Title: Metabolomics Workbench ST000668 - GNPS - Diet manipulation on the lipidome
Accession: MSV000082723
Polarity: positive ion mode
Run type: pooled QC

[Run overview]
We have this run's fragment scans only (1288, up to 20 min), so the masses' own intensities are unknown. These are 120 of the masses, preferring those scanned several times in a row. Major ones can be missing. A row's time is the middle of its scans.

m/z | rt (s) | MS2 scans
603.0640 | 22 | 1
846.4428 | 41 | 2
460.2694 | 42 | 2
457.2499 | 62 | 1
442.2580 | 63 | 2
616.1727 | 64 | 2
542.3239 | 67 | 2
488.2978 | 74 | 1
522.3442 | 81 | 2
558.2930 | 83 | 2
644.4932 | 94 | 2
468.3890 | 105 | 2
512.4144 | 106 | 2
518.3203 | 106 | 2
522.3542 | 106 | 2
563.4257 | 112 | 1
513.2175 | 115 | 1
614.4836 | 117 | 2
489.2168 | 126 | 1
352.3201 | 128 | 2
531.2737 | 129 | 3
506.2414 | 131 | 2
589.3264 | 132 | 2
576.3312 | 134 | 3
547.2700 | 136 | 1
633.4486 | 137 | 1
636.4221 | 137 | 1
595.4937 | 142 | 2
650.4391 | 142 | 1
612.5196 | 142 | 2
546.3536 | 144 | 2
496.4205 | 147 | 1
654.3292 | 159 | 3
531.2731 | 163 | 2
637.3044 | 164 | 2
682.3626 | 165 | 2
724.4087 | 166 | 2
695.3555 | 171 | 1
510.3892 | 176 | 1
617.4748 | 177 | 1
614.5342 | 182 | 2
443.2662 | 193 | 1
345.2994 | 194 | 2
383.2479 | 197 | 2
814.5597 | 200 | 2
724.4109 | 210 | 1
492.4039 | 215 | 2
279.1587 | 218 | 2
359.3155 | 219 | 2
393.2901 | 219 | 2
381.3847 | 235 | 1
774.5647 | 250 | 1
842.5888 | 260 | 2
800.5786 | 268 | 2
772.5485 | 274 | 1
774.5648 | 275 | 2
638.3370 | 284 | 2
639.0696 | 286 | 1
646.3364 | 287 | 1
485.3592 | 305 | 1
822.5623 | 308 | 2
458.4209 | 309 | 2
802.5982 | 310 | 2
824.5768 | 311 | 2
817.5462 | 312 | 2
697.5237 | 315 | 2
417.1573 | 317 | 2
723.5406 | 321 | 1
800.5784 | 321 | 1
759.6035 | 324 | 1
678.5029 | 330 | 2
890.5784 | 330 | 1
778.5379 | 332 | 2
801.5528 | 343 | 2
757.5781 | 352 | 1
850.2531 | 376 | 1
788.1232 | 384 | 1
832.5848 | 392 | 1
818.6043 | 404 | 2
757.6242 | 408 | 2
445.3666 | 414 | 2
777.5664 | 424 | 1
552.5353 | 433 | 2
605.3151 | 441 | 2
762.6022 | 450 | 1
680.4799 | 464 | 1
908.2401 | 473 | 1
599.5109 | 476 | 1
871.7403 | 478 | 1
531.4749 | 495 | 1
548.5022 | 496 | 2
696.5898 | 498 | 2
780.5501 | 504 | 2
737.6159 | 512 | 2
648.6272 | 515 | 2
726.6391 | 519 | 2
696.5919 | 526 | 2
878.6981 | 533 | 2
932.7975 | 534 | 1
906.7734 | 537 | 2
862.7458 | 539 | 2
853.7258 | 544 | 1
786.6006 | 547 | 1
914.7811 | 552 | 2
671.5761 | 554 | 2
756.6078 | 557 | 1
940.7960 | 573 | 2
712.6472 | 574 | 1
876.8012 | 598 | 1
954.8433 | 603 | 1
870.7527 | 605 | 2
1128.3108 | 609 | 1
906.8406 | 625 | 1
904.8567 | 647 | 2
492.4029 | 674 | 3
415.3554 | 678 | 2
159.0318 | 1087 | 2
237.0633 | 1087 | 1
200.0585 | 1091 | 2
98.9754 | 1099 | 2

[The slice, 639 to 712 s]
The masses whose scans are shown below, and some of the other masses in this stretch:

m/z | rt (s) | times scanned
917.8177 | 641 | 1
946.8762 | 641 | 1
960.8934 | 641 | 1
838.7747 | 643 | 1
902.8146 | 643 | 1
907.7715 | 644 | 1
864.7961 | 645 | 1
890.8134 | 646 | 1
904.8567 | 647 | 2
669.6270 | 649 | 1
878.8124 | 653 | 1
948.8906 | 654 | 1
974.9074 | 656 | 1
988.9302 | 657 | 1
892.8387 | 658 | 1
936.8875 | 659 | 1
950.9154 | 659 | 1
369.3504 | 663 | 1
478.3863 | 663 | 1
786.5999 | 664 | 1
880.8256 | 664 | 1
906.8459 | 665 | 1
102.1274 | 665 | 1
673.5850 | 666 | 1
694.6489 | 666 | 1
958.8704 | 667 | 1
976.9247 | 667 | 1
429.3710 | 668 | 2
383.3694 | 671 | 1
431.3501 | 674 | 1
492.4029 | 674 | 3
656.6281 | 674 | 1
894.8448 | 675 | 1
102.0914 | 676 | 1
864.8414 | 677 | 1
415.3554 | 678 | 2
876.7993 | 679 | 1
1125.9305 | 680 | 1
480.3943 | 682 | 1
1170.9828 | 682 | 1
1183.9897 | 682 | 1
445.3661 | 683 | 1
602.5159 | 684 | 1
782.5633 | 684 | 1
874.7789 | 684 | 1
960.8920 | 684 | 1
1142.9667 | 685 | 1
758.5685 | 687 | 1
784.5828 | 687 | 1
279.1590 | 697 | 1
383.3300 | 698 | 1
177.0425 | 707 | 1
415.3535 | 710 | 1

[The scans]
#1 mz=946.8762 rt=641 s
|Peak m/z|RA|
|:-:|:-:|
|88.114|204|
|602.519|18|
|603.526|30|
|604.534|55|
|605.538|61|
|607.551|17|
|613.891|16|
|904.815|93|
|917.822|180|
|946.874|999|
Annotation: Ion formula probably C60H116NO6+.

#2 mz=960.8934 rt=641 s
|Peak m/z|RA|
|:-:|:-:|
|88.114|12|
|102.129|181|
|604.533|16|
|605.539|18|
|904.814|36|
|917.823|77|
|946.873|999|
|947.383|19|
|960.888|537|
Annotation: Ion formula probably C61H118NO6+. Confidence 0.80.
Peak formulas, by exact mass: 960.888 precursor | 946.873 C60H116NO6+ (CH2 lost)

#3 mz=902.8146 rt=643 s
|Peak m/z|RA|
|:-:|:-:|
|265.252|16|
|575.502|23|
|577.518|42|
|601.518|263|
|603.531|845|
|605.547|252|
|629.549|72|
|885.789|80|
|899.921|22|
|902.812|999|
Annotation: [M+NH4]+ of TG 54:3, C57H104O6 (rule-based lipid annotation).
Peak formulas, by exact mass: 902.812 precursor | 885.789 C57H105O6+ (NH3 lost) | 629.549 C41H73O4+ | 605.547 C39H73O4+ | 603.531 C39H71O4+ | 601.518 C39H69O4+ | 577.518 C37H69O4+

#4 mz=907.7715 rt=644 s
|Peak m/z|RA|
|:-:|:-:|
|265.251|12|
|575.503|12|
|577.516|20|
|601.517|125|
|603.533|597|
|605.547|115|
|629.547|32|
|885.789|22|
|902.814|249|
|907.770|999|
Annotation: Appears at about the same time as scan 3, and the two masses fit one molecule, C57H104O6, as [M+NH4]+ there and [M+Na]+ here. The ion is then C57H104NaO6+.

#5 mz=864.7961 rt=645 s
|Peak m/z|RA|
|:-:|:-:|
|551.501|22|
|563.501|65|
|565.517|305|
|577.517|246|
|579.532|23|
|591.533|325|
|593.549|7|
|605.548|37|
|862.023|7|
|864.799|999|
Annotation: Level 3: TG 51:1 | C54H102O6 | [M+NH4]+. Only the total of carbons and double bonds is known.
Peak formulas, by exact mass: 864.799 precursor | 605.548 C39H73O4+ | 591.533 C38H71O4+ | 579.532 C37H71O4+ | 577.517 C37H69O4+ | 565.517 C36H69O4+ | 563.501 C36H67O4+ | 551.501 C35H67O4+

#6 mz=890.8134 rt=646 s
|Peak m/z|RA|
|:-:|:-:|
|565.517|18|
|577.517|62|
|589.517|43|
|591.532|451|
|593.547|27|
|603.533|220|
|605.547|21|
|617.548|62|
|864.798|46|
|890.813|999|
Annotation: Level 3: TG 53:2 | C56H104O6 | [M+NH4]+.
Peak formulas, by exact mass: 890.813 precursor | 864.798 C54H106NO6+ (C2H2 lost) | 617.548 C40H73O4+ | 605.547 C39H73O4+ | 603.533 C39H71O4+ | 593.547 C38H73O4+ | 591.532 C38H71O4+ | 589.517 C38H69O4+ | 577.517 C37H69O4+

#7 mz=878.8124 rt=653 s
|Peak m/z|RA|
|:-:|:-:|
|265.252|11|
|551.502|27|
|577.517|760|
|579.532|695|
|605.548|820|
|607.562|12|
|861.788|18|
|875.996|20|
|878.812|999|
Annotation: Level 3: TG 52:1 | C55H104O6 | [M+NH4]+. Only the total of carbons and double bonds is known.
Peak formulas, by exact mass: 878.812 precursor | 605.548 C39H73O4+ | 579.532 C37H71O4+ | 577.517 C37H69O4+

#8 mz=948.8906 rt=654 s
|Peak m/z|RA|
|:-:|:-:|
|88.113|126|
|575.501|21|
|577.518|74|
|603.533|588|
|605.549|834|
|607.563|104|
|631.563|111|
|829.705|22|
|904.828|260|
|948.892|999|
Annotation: The ion is C60H118NO6+. Confidence 0.93. Class: Glycerolipids.
Peak formulas, by exact mass: 948.892 precursor | 904.828 C57H110NO6+ (C3H8 lost) | 607.563 C39H75O4+ | 605.549 C39H73O4+ | 577.518 C37H69O4+

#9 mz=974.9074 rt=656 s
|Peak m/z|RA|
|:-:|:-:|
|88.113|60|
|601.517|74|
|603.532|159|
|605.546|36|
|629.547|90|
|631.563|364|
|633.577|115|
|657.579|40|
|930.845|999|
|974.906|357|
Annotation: The ion is C62H120NO6+. Confidence 0.92. Class: Glycerolipids.
Peak formulas, by exact mass: 974.906 precursor | 930.845 C59H112NO6+ (C3H8 lost) | 633.577 C41H77O4+ | 631.563 C41H75O4+ | 603.532 C39H71O4+

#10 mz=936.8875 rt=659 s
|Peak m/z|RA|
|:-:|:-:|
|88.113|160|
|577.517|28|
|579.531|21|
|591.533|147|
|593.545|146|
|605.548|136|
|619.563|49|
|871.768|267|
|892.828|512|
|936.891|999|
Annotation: The ion is C59H118NO6+. Confidence 0.97. Class: Glycerolipids.
Peak formulas, by exact mass: 936.891 precursor | 892.828 C56H110NO6+ (C3H8 lost) | 593.545 C38H73O4+ | 579.531 C37H71O4+

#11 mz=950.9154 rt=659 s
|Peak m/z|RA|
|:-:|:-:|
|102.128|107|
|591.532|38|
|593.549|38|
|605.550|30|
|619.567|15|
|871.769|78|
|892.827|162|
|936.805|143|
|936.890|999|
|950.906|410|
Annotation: Ion formula probably C60H120NO6+. Confidence 0.77.
Peak formulas, by exact mass: 950.906 precursor | 936.890 C59H118NO6+ (CH2 lost) | 892.827 C56H110NO6+ (C4H10 lost)

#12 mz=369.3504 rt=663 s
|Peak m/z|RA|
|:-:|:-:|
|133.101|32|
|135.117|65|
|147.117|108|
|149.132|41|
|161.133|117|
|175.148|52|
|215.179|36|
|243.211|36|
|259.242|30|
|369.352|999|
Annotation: The ion is C27H45+. Confidence 1.00. Class: Steroids and steroid derivatives.
Peak formulas, by exact mass: 369.352 precursor | 259.242 C19H31+ | 243.211 C18H27+ | 215.179 C16H23+ | 175.148 C13H19+ | 161.133 C12H17+ | 149.132 C11H17+ | 147.117 C11H15+ | 135.117 C10H15+ | 133.101 C10H13+

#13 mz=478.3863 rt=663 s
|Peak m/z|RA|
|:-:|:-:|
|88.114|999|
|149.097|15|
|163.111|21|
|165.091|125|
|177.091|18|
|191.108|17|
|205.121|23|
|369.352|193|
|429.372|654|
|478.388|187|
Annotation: Ion formula probably C29H52NO4+.

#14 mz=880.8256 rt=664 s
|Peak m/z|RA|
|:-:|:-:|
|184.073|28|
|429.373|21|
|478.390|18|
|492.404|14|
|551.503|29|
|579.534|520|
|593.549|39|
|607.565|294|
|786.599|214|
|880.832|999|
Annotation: Likely formula C55H106O6 ([M+NH4]+, ion C55H110NO6+). Confidence 0.97. Class: Glycerolipids.
Peak formulas, by exact mass: 880.832 precursor | 607.565 C39H75O4+ | 593.549 C38H73O4+ | 579.534 C37H71O4+ | 551.503 C35H67O4+

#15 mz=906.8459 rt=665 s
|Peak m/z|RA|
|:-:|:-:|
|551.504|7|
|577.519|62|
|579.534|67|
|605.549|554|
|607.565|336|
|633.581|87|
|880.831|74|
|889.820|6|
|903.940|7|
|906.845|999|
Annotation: Lipid: TG 54:1 (C57H108O6, [M+NH4]+).
Peak formulas, by exact mass: 906.845 precursor | 880.831 C55H110NO6+ (C2H2 lost) | 633.581 C41H77O4+ | 607.565 C39H75O4+ | 605.549 C39H73O4+ | 579.534 C37H71O4+ | 577.519 C37H69O4+

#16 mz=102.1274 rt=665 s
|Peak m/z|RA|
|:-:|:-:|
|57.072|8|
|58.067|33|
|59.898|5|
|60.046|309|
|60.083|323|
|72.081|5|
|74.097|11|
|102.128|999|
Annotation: Ion formula probably C6H16N+. May be an in-source fragment.

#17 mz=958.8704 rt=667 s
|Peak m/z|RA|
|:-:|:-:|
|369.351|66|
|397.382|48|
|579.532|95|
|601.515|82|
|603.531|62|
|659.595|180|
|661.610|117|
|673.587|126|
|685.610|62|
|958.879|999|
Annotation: C61H112O6, [M+NH4]+: TG 58:3 or an isomer (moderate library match). (triacylglycerol).
Peak formulas, by exact mass: 958.879 precursor | 685.610 C45H81O4+ | 661.610 C43H81O4+ | 659.595 C43H79O4+ | 603.531 C39H71O4+ | 601.515 C39H69O4+

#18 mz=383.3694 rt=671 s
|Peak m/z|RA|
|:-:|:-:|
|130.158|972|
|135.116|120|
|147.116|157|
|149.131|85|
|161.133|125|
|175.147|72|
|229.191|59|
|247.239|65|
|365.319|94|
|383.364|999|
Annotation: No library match. Formula: undetermined. Fragments with one fitting formula: 161.133 C12H17+, 135.116 C10H15+, 130.158 C8H20N+.

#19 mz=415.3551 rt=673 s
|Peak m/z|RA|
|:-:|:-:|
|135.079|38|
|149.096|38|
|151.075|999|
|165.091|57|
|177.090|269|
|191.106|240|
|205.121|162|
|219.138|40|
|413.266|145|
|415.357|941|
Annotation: The ion is C28H47O2+. Confidence 0.99.
Peak formulas, by exact mass: 415.357 precursor | 219.138 C14H19O2+ | 205.121 C13H17O2+ | 191.106 C12H15O2+ | 177.090 C11H13O2+ | 165.091 C10H13O2+ | 151.075 C9H11O2+
Ranked candidates for C28H46O2 [M+H]+: CC(C)=CCCC(C)CCCC(C)CCCC1(C)CCc2cc(O)c(C)c(C)c2O1: 0.08 | CC(C)=CCCC(C)CCCC(C)CCCC1(C)CCc2c(C)c(O)cc(C)c2O1: 0.07 | other: 0.85

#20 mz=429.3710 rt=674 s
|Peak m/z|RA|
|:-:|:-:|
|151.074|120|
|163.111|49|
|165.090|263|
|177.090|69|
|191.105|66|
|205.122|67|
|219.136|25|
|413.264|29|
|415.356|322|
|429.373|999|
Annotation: The ion is C29H49O2+. Confidence 0.99. Class: Prenol lipids.
Peak formulas, by exact mass: 429.373 precursor | 415.356 C28H47O2+ (CH2 lost) | 219.136 C14H19O2+ | 205.122 C13H17O2+ | 191.105 C12H15O2+ | 177.090 C11H13O2+ | 165.090 C10H13O2+ | 163.111 C11H15O+

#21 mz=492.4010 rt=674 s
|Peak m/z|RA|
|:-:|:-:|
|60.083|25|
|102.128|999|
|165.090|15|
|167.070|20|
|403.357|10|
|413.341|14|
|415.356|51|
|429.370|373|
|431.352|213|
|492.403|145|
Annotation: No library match. Ranked ion formulas (unconfirmed): C30H54NO4+ 0.44. Fragments with one fitting formula: 102.128 C6H16N+.

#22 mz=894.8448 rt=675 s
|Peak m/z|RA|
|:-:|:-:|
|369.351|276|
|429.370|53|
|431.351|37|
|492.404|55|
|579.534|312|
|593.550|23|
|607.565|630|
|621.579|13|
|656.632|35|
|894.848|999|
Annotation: triacylglycerol; TG 53:0; C56H108O6; [M+NH4]+.
Peak formulas, by exact mass: 894.848 precursor | 607.565 C39H75O4+ | 579.534 C37H71O4+ | 431.351 C28H47O3+ | 429.370 C29H49O2+ | 369.351 C27H45+

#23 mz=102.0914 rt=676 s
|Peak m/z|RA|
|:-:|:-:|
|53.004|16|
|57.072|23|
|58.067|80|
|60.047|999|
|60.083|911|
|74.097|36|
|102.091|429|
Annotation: Ion formula probably C5H12NO+.

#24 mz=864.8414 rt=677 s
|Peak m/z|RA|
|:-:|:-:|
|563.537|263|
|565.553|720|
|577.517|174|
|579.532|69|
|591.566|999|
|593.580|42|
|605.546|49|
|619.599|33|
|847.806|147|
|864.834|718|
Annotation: Ion formula probably C55H110NO5+.
Peak formulas, by exact mass: 864.834 precursor | 847.806 C55H107O5+ (NH3 lost) | 591.566 C39H75O3+ | 579.532 C37H71O4+ | 565.553 C37H73O3+ | 563.537 C37H71O3+

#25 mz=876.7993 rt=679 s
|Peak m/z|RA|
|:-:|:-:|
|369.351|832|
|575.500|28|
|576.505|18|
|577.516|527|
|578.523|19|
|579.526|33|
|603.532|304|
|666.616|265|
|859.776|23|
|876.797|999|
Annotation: Lipid: TG 52:2 (C55H102O6, [M+NH4]+).
Peak formulas, by exact mass: 876.797 precursor | 603.532 C39H71O4+ | 577.516 C37H69O4+ | 369.351 C27H45+

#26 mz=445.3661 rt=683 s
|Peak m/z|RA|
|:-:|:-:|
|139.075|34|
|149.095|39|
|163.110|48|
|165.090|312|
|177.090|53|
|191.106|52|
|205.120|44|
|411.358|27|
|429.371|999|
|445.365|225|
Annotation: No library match. Ranked ion formulas (unconfirmed): C27H50NaO3+ 0.09.

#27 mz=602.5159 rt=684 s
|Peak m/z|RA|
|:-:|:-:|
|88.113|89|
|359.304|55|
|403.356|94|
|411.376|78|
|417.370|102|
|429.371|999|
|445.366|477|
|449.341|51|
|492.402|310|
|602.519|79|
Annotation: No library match. Ranked ion formulas (unconfirmed): C38H68NO4+ 0.51. Assuming C38H68NO4+: assigned product ions: 492.402 C30H54NO4+, 445.366 C29H49O3+, 429.371 C29H49O2+, 417.370 C28H49O2+, 403.356 C27H47O2+.

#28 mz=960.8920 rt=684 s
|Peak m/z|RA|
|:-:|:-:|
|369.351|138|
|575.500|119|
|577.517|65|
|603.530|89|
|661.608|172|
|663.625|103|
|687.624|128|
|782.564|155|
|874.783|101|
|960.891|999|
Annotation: The ion is C61H118NO6+. Confidence 0.98. Class: Glycerolipids.
Peak formulas, by exact mass: 960.891 precursor | 874.783 C55H104NO6+ (C6H14 lost) | 687.624 C45H83O4+ | 663.625 C43H83O4+ | 661.608 C43H81O4+ | 577.517 C37H69O4+ | 575.500 C37H67O4+ | 369.351 C27H45+

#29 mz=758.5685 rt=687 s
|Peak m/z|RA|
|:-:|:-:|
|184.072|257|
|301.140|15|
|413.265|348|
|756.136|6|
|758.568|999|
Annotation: Ion formula probably C42H81NO8P+. Confidence 0.74.
Peak formulas, by exact mass: 758.568 precursor | 301.140 C11H26O7P+ | 184.072 C5H15NO4P+

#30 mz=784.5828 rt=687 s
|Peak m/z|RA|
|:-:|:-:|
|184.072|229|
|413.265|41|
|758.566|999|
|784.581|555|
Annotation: Likely the lipid PC 36:3 (C44H82NO8P, [M+H]+). Confidence 0.86.
Peak formulas, by exact mass: 784.581 precursor | 758.566 C42H81NO8P+ (C2H2 lost) | 413.265 C19H42O7P+ | 184.072 C5H15NO4P+

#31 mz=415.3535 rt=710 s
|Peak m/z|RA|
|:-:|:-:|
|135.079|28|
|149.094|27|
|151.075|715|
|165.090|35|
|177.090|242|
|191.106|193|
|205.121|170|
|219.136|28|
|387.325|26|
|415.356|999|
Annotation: The ion is C28H47O2+. Confidence 0.99.
Peak formulas, by exact mass: 415.356 precursor | 205.121 C13H17O2+ | 191.106 C12H15O2+ | 177.090 C11H13O2+ | 151.075 C9H11O2+
Ranked candidates for C28H46O2 [M+H]+: CC(C)=CCCC(C)CCCC(C)CCCC1(C)CCc2cc(O)c(C)c(C)c2O1: 0.08 | CC(C)=CCCC(C)CCCC(C)CCCC1(C)CCc2c(C)c(O)cc(C)c2O1: 0.07 | other: 0.85

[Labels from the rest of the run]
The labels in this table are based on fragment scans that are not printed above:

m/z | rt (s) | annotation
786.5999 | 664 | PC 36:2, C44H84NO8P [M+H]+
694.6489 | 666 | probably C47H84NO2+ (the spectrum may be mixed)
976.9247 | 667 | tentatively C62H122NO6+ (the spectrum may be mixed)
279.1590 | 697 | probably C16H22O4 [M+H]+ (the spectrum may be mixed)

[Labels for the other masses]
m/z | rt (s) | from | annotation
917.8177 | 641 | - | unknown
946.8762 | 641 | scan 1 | tentatively C60H116NO6+
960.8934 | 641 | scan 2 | tentatively C61H118NO6+
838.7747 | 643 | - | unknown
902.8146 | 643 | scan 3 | TG 54:3, C57H104O6 [M+NH4]+
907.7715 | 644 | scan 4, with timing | probably [M+Na]+ of the molecule that gives 902.8146 (TG 54:3)
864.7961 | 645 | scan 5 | TG 51:1, C54H102O6 [M+NH4]+
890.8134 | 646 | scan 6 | TG 53:2, C56H104O6 [M+NH4]+
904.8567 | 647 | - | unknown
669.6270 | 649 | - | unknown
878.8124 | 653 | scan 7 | TG 52:1, C55H104O6 [M+NH4]+
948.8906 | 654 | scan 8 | C60H118NO6+
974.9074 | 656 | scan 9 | C62H120NO6+
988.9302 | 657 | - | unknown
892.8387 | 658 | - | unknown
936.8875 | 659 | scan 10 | C59H118NO6+
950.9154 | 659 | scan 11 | tentatively C60H120NO6+
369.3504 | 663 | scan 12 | C27H45+
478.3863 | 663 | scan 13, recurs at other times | tentatively C29H52NO4+ (perhaps background, or a peak's tail)
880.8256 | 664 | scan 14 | probably C55H106O6 [M+NH4]+
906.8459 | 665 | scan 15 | TG 54:1, C57H108O6 [M+NH4]+
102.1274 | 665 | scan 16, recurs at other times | tentatively C6H16N+ (perhaps background, or a peak's tail)
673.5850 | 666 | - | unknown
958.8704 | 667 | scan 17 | tentatively TG 58:3 or an isomer, C61H112O6 [M+NH4]+
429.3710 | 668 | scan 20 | C29H49O2+
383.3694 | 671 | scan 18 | unknown
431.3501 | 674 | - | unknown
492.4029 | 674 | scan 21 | unknown
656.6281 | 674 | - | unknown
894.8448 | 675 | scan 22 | TG 53:0, C56H108O6 [M+NH4]+
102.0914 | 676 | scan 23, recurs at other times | tentatively C5H12NO+ (perhaps background, or a peak's tail)
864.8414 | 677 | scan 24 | tentatively C55H110NO5+
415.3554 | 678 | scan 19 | C28H47O2+
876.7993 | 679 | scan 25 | TG 52:2, C55H102O6 [M+NH4]+
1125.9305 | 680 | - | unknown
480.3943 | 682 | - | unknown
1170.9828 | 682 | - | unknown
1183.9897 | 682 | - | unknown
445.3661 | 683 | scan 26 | unknown
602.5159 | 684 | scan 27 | unknown
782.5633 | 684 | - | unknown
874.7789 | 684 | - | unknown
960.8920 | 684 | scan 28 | C61H118NO6+
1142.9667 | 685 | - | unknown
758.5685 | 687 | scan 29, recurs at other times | tentatively C42H81NO8P+ (perhaps background, or a peak's tail)
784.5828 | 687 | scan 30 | likely PC 36:3, C44H82NO8P [M+H]+
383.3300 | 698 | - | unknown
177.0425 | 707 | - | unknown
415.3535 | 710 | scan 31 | C28H47O2+

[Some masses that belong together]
- At 643 s, 2 masses probably come from one molecule, TG 54:3 (C57H104O6): 902.8146 [M+NH4]+ and 907.7715 [M+Na]+.